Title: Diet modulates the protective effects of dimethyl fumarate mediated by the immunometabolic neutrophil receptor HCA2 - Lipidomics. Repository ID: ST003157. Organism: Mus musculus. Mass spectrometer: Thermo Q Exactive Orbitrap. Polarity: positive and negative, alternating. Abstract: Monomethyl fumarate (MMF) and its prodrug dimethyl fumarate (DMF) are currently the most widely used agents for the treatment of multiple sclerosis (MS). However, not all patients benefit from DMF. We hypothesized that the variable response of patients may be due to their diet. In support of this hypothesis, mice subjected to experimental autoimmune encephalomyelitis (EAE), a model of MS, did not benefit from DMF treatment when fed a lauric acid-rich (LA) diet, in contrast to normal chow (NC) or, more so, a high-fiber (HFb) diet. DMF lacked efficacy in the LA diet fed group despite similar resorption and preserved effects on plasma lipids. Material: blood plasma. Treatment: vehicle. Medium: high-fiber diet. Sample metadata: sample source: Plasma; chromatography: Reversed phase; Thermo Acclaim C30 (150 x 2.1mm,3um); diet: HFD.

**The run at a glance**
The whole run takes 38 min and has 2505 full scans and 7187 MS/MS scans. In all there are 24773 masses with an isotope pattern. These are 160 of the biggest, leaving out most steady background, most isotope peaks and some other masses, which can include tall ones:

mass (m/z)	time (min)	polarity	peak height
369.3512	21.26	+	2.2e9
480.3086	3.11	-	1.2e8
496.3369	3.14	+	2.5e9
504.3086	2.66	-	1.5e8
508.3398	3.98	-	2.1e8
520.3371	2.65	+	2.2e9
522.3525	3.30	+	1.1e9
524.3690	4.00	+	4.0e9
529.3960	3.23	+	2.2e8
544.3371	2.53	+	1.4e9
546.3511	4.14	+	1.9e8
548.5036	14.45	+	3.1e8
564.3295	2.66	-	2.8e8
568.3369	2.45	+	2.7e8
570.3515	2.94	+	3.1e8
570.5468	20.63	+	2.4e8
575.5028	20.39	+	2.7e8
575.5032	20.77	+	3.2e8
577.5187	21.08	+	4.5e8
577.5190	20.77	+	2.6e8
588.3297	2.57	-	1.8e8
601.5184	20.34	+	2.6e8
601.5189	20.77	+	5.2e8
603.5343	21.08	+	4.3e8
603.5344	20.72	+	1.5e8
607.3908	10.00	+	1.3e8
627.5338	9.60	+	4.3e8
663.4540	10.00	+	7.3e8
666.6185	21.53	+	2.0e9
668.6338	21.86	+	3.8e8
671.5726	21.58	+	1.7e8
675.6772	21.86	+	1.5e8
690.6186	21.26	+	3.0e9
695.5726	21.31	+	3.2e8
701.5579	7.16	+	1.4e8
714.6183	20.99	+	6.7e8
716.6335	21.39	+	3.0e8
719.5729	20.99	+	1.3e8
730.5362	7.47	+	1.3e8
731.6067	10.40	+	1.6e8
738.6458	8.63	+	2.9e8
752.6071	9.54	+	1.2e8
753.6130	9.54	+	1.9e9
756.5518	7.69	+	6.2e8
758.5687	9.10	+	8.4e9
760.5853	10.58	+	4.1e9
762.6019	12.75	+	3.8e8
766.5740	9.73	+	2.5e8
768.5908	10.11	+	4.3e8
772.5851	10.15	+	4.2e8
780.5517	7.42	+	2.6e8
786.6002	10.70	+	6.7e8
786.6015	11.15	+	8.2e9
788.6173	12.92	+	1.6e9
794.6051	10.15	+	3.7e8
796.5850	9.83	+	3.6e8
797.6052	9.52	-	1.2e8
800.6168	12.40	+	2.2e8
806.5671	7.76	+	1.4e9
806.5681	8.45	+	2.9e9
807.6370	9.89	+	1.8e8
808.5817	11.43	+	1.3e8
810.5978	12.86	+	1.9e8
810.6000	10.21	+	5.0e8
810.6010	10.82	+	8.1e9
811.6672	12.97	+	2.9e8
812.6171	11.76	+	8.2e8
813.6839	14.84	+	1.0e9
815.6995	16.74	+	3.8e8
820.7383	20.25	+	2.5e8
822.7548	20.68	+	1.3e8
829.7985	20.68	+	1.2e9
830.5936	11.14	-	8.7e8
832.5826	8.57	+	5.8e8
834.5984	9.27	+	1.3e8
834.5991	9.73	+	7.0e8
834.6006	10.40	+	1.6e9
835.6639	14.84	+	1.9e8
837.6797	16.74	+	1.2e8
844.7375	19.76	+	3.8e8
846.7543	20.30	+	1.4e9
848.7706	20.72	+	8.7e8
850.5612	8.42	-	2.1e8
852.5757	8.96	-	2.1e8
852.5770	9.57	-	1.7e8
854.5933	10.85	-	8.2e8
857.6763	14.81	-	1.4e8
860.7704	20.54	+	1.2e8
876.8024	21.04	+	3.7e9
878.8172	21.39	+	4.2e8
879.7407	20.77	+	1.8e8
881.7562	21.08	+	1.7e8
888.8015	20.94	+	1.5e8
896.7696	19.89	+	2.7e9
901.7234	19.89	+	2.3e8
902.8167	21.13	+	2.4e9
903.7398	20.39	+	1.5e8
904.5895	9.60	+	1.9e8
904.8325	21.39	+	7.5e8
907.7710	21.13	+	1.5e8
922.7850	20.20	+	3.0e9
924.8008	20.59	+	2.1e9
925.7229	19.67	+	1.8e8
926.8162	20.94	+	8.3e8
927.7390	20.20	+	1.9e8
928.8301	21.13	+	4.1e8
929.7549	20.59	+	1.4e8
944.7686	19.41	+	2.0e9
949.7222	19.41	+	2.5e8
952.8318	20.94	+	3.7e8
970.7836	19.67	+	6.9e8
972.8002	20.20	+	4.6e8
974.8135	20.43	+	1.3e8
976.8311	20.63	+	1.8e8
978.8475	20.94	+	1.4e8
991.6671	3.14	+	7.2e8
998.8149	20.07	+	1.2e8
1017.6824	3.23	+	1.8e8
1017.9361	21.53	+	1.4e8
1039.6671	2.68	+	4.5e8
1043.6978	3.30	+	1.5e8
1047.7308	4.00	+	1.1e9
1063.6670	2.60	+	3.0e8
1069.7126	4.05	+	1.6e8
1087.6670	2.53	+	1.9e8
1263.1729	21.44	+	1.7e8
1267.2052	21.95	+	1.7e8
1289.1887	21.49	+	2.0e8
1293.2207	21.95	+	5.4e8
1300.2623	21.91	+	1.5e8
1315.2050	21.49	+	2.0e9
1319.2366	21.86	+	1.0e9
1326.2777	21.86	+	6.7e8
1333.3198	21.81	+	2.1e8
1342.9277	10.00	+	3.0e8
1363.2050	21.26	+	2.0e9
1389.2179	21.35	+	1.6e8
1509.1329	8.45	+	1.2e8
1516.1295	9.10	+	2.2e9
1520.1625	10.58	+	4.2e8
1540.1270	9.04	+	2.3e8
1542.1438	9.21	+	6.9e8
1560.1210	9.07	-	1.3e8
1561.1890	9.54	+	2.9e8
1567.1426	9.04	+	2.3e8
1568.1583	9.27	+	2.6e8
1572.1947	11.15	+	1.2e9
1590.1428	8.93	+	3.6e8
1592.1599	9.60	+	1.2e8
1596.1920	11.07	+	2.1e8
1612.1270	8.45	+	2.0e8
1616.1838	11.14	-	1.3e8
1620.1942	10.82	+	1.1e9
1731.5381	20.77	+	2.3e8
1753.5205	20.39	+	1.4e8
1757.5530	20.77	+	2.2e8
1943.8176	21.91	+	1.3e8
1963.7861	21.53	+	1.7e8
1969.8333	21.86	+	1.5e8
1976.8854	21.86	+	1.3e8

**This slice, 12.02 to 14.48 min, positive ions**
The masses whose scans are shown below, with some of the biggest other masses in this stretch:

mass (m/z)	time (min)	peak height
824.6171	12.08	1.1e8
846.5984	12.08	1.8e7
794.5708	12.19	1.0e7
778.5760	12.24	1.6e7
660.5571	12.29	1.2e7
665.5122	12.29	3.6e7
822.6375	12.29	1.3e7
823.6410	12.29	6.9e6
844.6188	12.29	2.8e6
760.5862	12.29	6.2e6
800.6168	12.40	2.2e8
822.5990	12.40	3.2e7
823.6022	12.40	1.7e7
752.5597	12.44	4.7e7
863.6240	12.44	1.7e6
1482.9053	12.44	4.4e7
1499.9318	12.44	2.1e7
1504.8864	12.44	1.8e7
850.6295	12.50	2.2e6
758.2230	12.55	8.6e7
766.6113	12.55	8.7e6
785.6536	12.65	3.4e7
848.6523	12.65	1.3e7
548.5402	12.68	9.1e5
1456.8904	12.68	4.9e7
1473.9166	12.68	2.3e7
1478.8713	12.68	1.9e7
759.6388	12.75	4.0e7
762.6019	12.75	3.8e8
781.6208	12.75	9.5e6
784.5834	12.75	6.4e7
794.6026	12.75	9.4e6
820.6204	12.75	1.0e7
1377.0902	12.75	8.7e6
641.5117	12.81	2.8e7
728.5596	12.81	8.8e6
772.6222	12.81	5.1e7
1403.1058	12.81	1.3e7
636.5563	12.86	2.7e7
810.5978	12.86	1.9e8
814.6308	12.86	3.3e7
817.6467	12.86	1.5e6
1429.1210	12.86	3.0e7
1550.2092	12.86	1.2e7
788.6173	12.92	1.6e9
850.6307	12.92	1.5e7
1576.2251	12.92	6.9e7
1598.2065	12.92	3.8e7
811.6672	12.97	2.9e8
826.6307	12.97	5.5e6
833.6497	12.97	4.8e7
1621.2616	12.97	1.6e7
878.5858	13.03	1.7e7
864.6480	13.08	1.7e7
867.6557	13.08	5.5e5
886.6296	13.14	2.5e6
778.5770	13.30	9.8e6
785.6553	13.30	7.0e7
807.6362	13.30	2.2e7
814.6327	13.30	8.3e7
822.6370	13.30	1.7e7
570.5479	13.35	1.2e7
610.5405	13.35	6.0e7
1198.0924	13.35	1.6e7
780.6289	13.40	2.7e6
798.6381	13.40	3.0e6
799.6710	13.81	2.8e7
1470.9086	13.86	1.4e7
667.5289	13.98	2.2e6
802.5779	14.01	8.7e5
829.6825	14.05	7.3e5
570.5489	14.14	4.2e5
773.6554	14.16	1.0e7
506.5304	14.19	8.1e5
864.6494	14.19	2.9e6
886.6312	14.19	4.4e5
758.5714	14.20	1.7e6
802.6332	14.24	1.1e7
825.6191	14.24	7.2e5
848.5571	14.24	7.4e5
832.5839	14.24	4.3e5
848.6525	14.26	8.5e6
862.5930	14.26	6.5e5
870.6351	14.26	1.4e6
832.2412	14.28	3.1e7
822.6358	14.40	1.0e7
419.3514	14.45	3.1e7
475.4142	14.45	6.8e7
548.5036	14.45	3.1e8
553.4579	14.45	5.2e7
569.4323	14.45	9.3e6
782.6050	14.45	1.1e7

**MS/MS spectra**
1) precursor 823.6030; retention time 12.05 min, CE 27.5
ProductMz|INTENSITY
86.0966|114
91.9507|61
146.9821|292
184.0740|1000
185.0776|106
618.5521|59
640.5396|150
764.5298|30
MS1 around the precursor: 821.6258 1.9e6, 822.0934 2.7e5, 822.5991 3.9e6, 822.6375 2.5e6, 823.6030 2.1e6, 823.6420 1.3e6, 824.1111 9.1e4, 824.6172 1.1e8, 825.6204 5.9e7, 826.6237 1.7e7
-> Tentative composition C46H84N2O8P+. This ion alone may not settle the call. Confidence 0.77.
Fragment ions: m/z 86.0966 C5H12N+; m/z 184.0740 C5H15NO4P+

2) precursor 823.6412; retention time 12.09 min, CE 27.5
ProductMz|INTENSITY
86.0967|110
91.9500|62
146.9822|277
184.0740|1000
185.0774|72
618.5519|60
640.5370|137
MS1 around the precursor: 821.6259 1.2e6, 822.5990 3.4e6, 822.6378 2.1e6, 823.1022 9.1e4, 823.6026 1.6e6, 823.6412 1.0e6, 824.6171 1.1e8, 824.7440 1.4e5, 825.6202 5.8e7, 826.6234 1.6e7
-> Lipid PC O-40:5 (C48H88NO7P, [M+H]+); chains and positions are not fixed. What was isolated is the M+1 isotope of that ion. Confidence 0.91. The spectrum may be mixed.

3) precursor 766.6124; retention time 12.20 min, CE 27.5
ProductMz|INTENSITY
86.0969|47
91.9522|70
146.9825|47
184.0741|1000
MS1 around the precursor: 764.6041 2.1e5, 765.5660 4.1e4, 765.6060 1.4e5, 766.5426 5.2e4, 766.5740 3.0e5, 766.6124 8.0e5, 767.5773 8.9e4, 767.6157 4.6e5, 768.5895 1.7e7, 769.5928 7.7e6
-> Tentative composition C45H85NO6P+. This ion alone may not settle the call. Confidence 0.84.
Fragment ions: m/z 86.0969 C5H12N+; m/z 184.0741 C5H15NO4P+

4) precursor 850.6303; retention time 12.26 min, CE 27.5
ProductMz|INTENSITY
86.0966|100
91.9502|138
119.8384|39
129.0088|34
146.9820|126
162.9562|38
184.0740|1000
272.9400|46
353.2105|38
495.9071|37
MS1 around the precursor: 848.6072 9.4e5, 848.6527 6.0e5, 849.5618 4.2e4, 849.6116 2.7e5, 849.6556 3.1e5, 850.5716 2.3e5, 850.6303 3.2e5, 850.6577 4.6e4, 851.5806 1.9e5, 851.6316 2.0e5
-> Tentative composition C49H89NO8P+.
Fragment ions: m/z 86.0966 C5H12N+; m/z 184.0740 C5H15NO4P+

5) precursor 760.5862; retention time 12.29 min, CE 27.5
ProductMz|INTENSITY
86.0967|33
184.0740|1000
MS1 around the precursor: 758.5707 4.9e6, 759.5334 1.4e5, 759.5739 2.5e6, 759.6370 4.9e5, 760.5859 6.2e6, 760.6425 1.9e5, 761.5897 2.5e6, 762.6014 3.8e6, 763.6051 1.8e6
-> Tentative composition C42H83NO8P+. Confidence 0.83. Class: Glycerophospholipids.
Fragment ions: m/z 184.0740 C5H15NO4P+

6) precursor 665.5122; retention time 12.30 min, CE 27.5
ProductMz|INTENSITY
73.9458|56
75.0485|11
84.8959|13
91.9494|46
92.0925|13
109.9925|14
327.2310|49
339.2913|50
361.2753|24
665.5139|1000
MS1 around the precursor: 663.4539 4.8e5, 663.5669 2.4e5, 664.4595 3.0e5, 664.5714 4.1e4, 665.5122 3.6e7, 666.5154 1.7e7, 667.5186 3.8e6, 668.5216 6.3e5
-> Tentative composition C41H70NaO5+. This ion alone may not settle the call.

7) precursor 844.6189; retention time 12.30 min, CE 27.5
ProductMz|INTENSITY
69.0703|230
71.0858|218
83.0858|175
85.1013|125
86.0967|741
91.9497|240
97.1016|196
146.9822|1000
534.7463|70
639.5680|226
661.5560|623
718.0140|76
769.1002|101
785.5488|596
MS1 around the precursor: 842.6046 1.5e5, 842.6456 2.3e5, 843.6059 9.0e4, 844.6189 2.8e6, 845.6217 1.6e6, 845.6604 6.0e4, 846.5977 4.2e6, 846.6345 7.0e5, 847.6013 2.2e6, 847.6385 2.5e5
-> Likely formula C48H88NO7P ([M+Na]+, ion C48H88NNaO7P+). Confidence 0.82.
Fragment ions: m/z 69.0703 C5H9+; m/z 71.0858 C5H11+; m/z 83.0858 C6H11+; m/z 85.1013 C6H13+; m/z 86.0967 C5H12N+; m/z 97.1016 C7H13+; m/z 146.9822 C2H5NaO4P+; m/z 785.5488 C45H79NaO7P+ (loss of C3H9N)

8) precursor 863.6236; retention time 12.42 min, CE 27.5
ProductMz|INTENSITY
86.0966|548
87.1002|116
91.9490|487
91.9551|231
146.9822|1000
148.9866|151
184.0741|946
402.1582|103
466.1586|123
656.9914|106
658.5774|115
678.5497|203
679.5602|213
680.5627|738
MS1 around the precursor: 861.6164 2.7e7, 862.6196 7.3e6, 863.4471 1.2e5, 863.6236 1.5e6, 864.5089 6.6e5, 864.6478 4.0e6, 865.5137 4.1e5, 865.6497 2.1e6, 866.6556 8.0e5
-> The ion is C47H89N2NaO8P+. This ion alone may not settle the call. Confidence 0.90.
Fragment ions: m/z 86.0966 C5H12N+; m/z 146.9822 C2H5NaO4P+

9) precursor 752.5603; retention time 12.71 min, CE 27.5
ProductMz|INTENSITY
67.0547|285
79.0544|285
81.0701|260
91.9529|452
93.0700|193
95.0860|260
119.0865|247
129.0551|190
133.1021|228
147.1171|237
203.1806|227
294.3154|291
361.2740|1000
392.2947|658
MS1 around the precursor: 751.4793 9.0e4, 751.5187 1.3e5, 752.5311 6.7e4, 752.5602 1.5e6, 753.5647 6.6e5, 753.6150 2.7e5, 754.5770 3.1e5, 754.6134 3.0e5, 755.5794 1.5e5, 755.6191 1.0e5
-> The ion is C43H79NO7P+. Confidence 0.99. Class: Glycerophospholipids.
Fragment ions: m/z 67.0547 C5H7+; m/z 79.0544 C6H7+; m/z 81.0701 C6H9+; m/z 93.0700 C7H9+; m/z 95.0860 C7H11+; m/z 119.0865 C9H11+; m/z 129.0551 C6H9O3+; m/z 133.1021 C10H13+; m/z 147.1171 C11H15+; m/z 203.1806 C15H23+; m/z 294.3154 C20H40N+; m/z 361.2740 C23H37O3+

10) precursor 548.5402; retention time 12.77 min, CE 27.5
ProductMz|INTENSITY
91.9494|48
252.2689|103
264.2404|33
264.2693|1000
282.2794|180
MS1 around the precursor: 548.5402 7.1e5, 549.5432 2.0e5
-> Fragments are those of a ceramide. Mass fits Cer 18:1;O2/18:0, C36H71NO3, as [M+H-H2O]+. Double-bond positions are not determined.
Fragment ions: m/z 252.2689 C17H34N+; m/z 264.2693 C18H34N+; m/z 282.2794 C18H36NO+

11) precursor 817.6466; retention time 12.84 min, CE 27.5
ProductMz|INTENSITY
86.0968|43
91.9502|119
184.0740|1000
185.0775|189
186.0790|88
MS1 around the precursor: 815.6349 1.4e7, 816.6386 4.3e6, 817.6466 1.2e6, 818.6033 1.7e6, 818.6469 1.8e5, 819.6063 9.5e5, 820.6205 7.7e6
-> Tentative composition C45H90N2O8P+.
Fragment ions: m/z 86.0968 C5H12N+; m/z 184.0740 C5H15NO4P+

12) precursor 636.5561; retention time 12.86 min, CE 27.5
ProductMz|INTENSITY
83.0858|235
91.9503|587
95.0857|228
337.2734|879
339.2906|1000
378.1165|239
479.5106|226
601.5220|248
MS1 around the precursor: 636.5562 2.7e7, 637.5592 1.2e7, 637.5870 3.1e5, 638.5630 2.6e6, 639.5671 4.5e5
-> The ion is C39H74NO5+. Confidence 1.00. Class: Glycerolipids.
Fragment ions: m/z 83.0858 C6H11+; m/z 95.0857 C7H11+; m/z 337.2734 C21H37O3+; m/z 339.2906 C21H39O3+; m/z 601.5220 C39H69O4+ (loss of H2O + NH3)

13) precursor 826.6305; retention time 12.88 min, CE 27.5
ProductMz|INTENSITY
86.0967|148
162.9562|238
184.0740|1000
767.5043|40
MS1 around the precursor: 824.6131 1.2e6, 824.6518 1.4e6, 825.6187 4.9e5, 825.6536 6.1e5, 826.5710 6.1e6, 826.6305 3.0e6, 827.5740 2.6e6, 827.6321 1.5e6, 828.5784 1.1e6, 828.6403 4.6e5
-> Likely formula C47H88NO8P ([M+H]+, ion C47H89NO8P+). Confidence 0.91. Class: Glycerophospholipids.
Fragment ions: m/z 86.0967 C5H12N+; m/z 184.0740 C5H15NO4P+

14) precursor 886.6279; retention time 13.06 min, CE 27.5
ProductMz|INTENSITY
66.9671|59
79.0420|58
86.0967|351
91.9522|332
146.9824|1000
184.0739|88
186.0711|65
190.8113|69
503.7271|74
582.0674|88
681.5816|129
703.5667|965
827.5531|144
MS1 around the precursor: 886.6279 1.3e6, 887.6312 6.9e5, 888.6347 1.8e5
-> Likely formula C50H90NO8P ([M+Na]+, ion C50H90NNaO8P+). Confidence 0.90. Class: Glycerophospholipids.
Fragment ions: m/z 86.0967 C5H12N+; m/z 146.9824 C2H5NaO4P+; m/z 827.5531 C47H81NaO8P+ (loss of C3H9N)

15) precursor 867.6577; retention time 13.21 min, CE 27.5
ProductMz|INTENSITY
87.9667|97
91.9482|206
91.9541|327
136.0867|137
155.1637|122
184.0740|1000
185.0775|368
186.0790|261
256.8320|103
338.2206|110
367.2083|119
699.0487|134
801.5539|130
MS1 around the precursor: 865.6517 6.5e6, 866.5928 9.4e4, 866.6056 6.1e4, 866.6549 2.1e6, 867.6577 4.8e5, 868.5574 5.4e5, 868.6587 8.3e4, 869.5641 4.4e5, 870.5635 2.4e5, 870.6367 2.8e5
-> Tentative composition C49H92N2O8P+.

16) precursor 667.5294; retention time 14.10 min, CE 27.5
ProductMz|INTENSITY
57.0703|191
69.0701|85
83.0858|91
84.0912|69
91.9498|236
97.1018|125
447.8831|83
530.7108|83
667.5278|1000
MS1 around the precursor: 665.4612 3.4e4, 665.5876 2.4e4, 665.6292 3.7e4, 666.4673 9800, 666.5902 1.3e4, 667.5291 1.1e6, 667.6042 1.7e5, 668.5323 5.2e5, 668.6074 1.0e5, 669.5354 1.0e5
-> Tentative composition C41H72NaO5+. Confidence 0.86. Class: Glycerolipids. This ion alone may not settle the call.
Fragment ions: m/z 57.0703 C4H9+; m/z 69.0701 C5H9+; m/z 83.0858 C6H11+; m/z 97.1018 C7H13+; m/z 667.5278 C41H72NaO5+ (precursor)

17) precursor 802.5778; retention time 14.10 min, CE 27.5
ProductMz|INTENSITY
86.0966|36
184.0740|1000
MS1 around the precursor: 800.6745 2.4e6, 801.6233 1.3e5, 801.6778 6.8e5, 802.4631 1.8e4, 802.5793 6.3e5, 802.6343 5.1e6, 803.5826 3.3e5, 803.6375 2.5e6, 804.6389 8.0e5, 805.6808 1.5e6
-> Tentative composition C45H82NNaO7P+. This ion alone may not settle the call. Confidence 0.51. The spectrum may be mixed.

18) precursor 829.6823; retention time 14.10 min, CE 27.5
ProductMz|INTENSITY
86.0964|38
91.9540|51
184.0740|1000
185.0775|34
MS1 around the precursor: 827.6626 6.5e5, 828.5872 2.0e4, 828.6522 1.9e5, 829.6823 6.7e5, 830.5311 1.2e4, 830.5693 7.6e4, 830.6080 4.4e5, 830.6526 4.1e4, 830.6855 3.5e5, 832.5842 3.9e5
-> Tentative composition C47H94N2O7P+. Confidence 0.64.
Fragment ions: m/z 184.0740 C5H15NO4P+

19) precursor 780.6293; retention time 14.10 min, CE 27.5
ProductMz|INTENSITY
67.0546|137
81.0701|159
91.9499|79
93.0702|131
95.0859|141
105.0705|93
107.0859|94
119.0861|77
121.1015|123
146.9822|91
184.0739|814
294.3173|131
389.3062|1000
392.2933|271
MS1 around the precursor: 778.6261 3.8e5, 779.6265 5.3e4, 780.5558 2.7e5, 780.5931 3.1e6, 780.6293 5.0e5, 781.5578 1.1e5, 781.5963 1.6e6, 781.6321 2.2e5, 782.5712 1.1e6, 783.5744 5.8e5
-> Tentative composition C46H87NO6P+. This ion alone may not settle the call. Confidence 0.54. The spectrum may be mixed.
Fragment ions: m/z 67.0546 C5H7+; m/z 81.0701 C6H9+; m/z 93.0702 C7H9+; m/z 95.0859 C7H11+; m/z 105.0705 C8H9+; m/z 107.0859 C8H11+; m/z 119.0861 C9H11+; m/z 121.1015 C9H13+; m/z 184.0739 C5H15NO4P+; m/z 294.3173 C20H40N+; m/z 389.3062 C25H41O3+

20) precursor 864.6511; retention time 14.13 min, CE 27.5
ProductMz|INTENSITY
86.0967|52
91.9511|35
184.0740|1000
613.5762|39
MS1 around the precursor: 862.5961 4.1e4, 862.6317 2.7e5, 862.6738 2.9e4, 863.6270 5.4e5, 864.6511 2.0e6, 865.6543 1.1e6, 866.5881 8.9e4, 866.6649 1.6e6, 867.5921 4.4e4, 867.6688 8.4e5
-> Level 3: PC 42:5 | C50H90NO8P | [M+H]+. Only the total of carbons and double bonds is known.
Fragment ions: m/z 86.0967 C5H12N+; m/z 184.0740 C5H15NO4P+

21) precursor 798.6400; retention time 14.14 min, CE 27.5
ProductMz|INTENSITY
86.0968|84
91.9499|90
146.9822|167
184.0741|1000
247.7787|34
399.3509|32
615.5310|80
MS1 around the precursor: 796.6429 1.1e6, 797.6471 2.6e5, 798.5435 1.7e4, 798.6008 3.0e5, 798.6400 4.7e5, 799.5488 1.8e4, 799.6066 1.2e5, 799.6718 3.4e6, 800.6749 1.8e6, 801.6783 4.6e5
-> Likely formula C46H88NO7P ([M+H]+, ion C46H89NO7P+). Confidence 0.93. Class: Glycerophospholipids. A better scan would help confirm this.
Fragment ions: m/z 86.0968 C5H12N+; m/z 184.0741 C5H15NO4P+

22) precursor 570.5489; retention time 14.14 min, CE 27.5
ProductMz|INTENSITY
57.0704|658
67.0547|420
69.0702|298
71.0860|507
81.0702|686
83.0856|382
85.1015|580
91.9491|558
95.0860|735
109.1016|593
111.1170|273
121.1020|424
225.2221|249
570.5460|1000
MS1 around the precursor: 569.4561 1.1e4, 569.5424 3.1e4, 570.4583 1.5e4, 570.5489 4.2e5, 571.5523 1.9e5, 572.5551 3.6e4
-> Candidate ion formulas, none certain: C35H72NO4+, score 0.23. Fragments with one fitting formula: 121.1020 C9H13+, 111.1170 C8H15+, 109.1016 C8H13+, 95.0860 C7H11+, 85.1015 C6H13+, 83.0856 C6H11+, 81.0702 C6H9+, 71.0860 C5H11+, 69.0702 C5H9+, 67.0547 C5H7+, 57.0704 C4H9+.

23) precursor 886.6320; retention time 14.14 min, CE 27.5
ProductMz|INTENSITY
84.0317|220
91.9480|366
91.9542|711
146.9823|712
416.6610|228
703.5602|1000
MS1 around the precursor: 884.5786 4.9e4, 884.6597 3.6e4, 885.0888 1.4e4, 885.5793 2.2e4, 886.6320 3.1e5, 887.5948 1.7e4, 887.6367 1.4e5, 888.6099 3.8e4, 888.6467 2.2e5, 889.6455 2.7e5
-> Elutes with scan 20, and together they fit one molecule, C50H90NO8P, as [M+H]+ there and [M+Na]+ here. So this ion is probably C50H90NNaO8P+.
Fragment ions: m/z 146.9823 C2H5NaO4P+

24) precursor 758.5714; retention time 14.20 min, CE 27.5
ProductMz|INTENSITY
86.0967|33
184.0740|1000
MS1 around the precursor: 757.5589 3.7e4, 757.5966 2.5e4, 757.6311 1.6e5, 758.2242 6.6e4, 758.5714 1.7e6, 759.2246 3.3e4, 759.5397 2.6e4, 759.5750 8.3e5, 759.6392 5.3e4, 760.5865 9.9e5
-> Likely formula C42H80NO8P ([M+H]+, ion C42H81NO8P+). Confidence 0.74. Class: Glycerophospholipids.
Fragment ions: m/z 184.0740 C5H15NO4P+

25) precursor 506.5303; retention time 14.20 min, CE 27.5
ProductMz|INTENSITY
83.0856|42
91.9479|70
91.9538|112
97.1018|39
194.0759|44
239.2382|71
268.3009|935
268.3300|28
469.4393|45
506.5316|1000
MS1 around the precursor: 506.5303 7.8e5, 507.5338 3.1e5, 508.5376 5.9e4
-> The ion is C34H68NO+. Confidence 0.98. Class: Fatty Acyls.
Possible structures for C34H67NO [M+H]+ (probability): N-[(Z)-octadec-9-enyl]hexadecanamide, CCCCCCCCC=CCCCCCCCCNC(=O)CCCCCCCCCCCCCCC 39%; other 61%
Fragment ions: m/z 83.0856 C6H11+; m/z 97.1018 C7H13+; m/z 239.2382 C16H31O+; m/z 268.3009 C18H38N+; m/z 506.5316 C34H68NO+ (precursor)

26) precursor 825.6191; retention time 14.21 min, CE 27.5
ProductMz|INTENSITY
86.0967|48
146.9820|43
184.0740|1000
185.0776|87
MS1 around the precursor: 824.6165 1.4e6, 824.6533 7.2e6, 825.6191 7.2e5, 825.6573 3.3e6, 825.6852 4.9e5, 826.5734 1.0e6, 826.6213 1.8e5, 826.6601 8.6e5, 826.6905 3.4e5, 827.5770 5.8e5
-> Tentative composition C47H87NO8P+. The spectrum may be mixed.

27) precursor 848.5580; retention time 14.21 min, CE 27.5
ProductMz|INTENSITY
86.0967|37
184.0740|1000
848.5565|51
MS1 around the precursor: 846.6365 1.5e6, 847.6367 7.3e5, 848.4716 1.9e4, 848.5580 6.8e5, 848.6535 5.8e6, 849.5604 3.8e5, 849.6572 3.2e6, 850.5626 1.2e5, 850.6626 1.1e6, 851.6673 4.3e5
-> Probably PC 38:4, C46H84NO8P, as [M+K]+. This ion alone may not settle the call. Confidence 0.74. The spectrum may be mixed.

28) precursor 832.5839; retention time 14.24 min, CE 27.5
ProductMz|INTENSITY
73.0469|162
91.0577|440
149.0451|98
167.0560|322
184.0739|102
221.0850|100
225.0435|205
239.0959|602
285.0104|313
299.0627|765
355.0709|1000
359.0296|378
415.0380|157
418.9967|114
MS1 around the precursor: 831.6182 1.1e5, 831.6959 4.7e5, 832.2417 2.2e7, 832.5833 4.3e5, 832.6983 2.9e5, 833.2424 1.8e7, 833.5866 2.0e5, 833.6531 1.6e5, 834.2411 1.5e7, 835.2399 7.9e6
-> Reads as siloxane background ion. Confidence 0.95. The spectrum may be mixed.

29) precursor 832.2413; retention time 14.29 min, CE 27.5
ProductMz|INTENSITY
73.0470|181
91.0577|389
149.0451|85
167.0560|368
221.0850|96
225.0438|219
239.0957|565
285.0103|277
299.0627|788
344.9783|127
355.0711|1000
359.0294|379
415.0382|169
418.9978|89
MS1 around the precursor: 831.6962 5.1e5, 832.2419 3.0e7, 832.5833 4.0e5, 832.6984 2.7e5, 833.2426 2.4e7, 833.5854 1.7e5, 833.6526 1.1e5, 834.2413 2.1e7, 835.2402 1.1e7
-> Reads as siloxane background ion. Confidence 0.95.

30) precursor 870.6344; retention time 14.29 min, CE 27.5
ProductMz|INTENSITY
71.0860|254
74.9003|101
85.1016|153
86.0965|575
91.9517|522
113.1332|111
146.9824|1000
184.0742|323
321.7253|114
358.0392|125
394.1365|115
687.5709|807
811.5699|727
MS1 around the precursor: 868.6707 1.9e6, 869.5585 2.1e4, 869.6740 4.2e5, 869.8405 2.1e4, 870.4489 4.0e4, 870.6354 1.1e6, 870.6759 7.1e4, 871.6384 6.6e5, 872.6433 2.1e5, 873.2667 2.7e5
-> Probably PC O-42:6, C50H90NO7P, as [M+Na]+. This ion alone may not settle the call. Confidence 0.72.
Fragment ions: m/z 71.0860 C5H11+; m/z 85.1016 C6H13+; m/z 86.0965 C5H12N+; m/z 113.1332 C8H17+; m/z 146.9824 C2H5NaO4P+; m/z 811.5699 C47H81NaO7P+ (loss of C3H9N)

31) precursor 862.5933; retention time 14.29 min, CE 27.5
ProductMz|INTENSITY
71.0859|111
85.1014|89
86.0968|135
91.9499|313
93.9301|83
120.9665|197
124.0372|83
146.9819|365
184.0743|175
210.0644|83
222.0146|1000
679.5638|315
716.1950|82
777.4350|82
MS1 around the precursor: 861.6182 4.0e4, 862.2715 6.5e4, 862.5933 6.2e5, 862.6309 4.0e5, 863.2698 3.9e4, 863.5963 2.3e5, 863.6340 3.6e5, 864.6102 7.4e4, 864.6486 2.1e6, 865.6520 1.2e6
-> Tentative composition C47H86NNaO9P+. This ion alone may not settle the call. Confidence 0.53.
Fragment ions: m/z 71.0859 C5H11+; m/z 85.1014 C6H13+; m/z 86.0968 C5H12N+; m/z 124.0372 C4H7NNaO2+; m/z 146.9819 C2H5NaO4P+; m/z 222.0146 C4H10NNaO6P+

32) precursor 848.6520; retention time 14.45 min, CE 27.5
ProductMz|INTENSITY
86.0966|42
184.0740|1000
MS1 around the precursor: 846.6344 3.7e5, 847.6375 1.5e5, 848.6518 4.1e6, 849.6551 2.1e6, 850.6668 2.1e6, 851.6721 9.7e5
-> Appears at about the same time as scan 30, and together they fit one molecule, C50H90NO7P, as [M+Na]+ there and [M+H]+ here. ether phosphatidylcholine; PC O-42:6; C50H90NO7P; [M+H]+. Sum composition; the individual chains are not resolved.
Fragment ions: m/z 86.0966 C5H12N+; m/z 184.0740 C5H15NO4P+

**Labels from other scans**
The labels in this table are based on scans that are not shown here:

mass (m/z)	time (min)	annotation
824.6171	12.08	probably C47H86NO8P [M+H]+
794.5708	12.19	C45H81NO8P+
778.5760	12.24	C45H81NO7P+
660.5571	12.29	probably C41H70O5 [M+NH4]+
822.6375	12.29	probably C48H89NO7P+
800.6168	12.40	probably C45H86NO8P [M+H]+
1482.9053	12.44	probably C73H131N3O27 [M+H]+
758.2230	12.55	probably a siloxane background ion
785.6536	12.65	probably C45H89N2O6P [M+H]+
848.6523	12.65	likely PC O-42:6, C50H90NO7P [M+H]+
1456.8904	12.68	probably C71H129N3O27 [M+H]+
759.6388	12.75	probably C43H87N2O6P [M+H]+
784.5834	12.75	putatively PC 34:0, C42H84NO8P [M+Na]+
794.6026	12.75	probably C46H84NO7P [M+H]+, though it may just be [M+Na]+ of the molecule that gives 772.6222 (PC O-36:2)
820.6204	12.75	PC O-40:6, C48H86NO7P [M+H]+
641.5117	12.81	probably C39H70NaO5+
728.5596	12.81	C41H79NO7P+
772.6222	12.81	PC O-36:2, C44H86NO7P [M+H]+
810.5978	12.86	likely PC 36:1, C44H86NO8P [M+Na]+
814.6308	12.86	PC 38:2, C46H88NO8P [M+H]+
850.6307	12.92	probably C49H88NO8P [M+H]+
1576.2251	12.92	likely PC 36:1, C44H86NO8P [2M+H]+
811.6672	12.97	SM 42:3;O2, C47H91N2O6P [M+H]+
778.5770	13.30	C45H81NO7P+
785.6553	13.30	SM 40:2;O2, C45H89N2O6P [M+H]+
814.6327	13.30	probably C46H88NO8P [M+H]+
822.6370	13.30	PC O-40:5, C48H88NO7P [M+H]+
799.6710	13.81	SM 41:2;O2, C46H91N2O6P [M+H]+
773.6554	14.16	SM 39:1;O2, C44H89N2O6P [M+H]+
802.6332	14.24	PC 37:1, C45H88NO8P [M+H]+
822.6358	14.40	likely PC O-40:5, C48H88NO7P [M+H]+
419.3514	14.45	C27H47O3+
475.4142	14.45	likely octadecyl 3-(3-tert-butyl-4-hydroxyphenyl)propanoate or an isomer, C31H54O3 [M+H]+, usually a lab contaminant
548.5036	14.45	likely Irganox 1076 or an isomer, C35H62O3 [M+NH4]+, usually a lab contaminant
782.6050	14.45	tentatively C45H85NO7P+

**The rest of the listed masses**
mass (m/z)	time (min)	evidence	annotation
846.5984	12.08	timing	probably [M+Na]+ of the molecule that gives 824.6171 (C47H86NO8P)
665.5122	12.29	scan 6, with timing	probably [M+Na]+ of the molecule that gives 660.5571 (C41H70O5)
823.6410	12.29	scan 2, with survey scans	probably an isotope peak of 822.6375
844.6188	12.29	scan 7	probably C48H88NO7P [M+Na]+
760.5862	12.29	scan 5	tentatively C42H83NO8P+
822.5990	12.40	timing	probably [M+Na]+ of the molecule that gives 800.6168 (C45H86NO8P)
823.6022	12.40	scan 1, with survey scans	probably an isotope peak of 822.5990, and not the ion that its scan alone suggests
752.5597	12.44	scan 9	C43H79NO7P+
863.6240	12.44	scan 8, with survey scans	probably an isotope peak of 860.6133, and not the ion that its scan alone suggests
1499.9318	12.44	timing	probably [M+NH4]+ of the molecule that gives 1482.9053 (C73H131N3O27)
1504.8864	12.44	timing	probably [M+Na]+ of the molecule that gives 1482.9053 (C73H131N3O27)
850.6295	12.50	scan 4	tentatively C49H89NO8P+
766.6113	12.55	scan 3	tentatively C45H85NO6P+
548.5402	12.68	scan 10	Cer 18:1;O2/18:0, C36H71NO3 [M+H-H2O]+
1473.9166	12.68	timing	probably [M+NH4]+ of the molecule that gives 1456.8904 (C71H129N3O27)
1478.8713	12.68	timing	probably [M+Na]+ of the molecule that gives 1456.8904 (C71H129N3O27)
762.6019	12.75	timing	probably [M+H]+ of the molecule that gives 784.5834 (putatively PC 34:0)
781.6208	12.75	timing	probably [M+Na]+ of the molecule that gives 759.6388 (C43H87N2O6P)
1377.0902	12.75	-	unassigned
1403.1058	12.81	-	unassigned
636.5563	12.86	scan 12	C39H74NO5+
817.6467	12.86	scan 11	tentatively C45H90N2O8P+
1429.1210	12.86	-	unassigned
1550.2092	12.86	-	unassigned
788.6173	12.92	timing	probably [M+H]+ of the molecule that gives 810.5978 (likely PC 36:1)
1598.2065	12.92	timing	probably [2M+Na]+ of the molecule that gives 810.5978 (likely PC 36:1)
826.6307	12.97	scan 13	probably C47H88NO8P [M+H]+
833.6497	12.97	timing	probably [M+Na]+ of the molecule that gives 811.6672 (SM 42:3;O2)
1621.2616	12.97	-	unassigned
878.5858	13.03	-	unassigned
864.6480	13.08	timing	probably [M+H]+ of the molecule that gives 886.6296 (C50H90NO8P)
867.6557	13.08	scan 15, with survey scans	probably an isotope peak of 864.6480, and not the ion that its scan alone suggests
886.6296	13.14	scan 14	probably C50H90NO8P [M+Na]+
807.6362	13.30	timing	probably [M+Na]+ of the molecule that gives 785.6553 (SM 40:2;O2)
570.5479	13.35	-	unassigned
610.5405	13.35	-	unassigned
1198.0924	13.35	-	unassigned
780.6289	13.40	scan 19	tentatively C46H87NO6P+ (the spectrum may be mixed)
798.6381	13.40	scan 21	probably C46H88NO7P [M+H]+
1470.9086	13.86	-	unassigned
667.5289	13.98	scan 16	tentatively C41H72NaO5+
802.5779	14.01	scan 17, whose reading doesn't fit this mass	unassigned
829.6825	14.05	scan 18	tentatively C47H94N2O7P+
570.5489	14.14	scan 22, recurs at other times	unassigned (perhaps background, or a peak's tail)
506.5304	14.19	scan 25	C34H68NO+
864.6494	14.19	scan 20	PC 42:5, C50H90NO8P [M+H]+
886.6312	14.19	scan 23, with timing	probably [M+Na]+ of the molecule that gives 864.6494 (PC 42:5)
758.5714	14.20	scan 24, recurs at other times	probably C42H80NO8P [M+H]+ (perhaps background, or a peak's tail)
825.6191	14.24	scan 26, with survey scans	probably an isotope peak of 824.6164
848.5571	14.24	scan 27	likely PC 38:4, C46H84NO8P [M+K]+ (the spectrum may be mixed)
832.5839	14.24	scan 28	probably a siloxane background ion
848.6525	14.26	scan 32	PC O-42:6, C50H90NO7P [M+H]+
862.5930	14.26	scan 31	tentatively C47H86NNaO9P+
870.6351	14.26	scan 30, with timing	probably [M+Na]+ of the molecule that gives 848.6525 (PC O-42:6)
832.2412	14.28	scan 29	probably a siloxane background ion
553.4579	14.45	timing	probably [M+Na]+ of the molecule that gives 548.5036 (likely Irganox 1076 or an isomer), usually a lab contaminant
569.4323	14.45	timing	probably [M+K]+ of the molecule that gives 548.5036 (likely Irganox 1076 or an isomer), usually a lab contaminant

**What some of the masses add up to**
- At 12.08 min, 2 masses probably come from one molecule, C47H86NO8P: 824.6171 [M+H]+ and 846.5984 [M+Na]+.
- At 12.29 min, 2 masses probably come from one molecule, C41H70O5: 660.5571 [M+NH4]+ and 665.5122 [M+Na]+.
- At 12.40 min, 2 masses probably come from one molecule, C45H86NO8P: 800.6168 [M+H]+ and 822.5990 [M+Na]+.
- At 12.44 min, 3 masses probably come from one molecule, C73H131N3O27: 1482.9053 [M+H]+, 1504.8864 [M+Na]+ and 1499.9318 [M+NH4]+.
- At 12.68 min, 3 masses probably come from one molecule, C71H129N3O27: 1456.8904 [M+H]+, 1478.8713 [M+Na]+ and 1473.9166 [M+NH4]+.
- At 12.75 min, 2 masses probably come from one molecule, putatively PC 34:0 (C42H84NO8P): 784.5834 [M+Na]+ and 762.6019 [M+H]+.
- At 12.75 min, 2 masses probably come from one molecule, C43H87N2O6P: 759.6388 [M+H]+ and 781.6208 [M+Na]+.
- At 12.86 min, 3 masses probably come from one molecule, likely PC 36:1 (C44H86NO8P): 810.5978 [M+Na]+, 788.6173 [M+H]+ and 1598.2065 [2M+Na]+.
- At 12.97 min, 2 masses probably come from one molecule, SM 42:3;O2 (C47H91N2O6P): 811.6672 [M+H]+ and 833.6497 [M+Na]+.
- At 13.14 min, 2 masses probably come from one molecule, C50H90NO8P: 886.6296 [M+Na]+ and 864.6480 [M+H]+.
- At 13.30 min, 2 masses probably come from one molecule, SM 40:2;O2 (C45H89N2O6P): 785.6553 [M+H]+ and 807.6362 [M+Na]+.
- At 14.19 min, 2 masses probably come from one molecule, PC 42:5 (C50H90NO8P): 864.6494 [M+H]+ and 886.6312 [M+Na]+.
- At 14.26 min, 2 masses probably come from one molecule, PC O-42:6 (C50H90NO7P): 848.6525 [M+H]+ and 870.6351 [M+Na]+.
- At 14.45 min, 3 masses probably come from one molecule, likely Irganox 1076 or an isomer (C35H62O3), usually a lab contaminant: 548.5036 [M+NH4]+, 553.4579 [M+Na]+ and 569.4323 [M+K]+.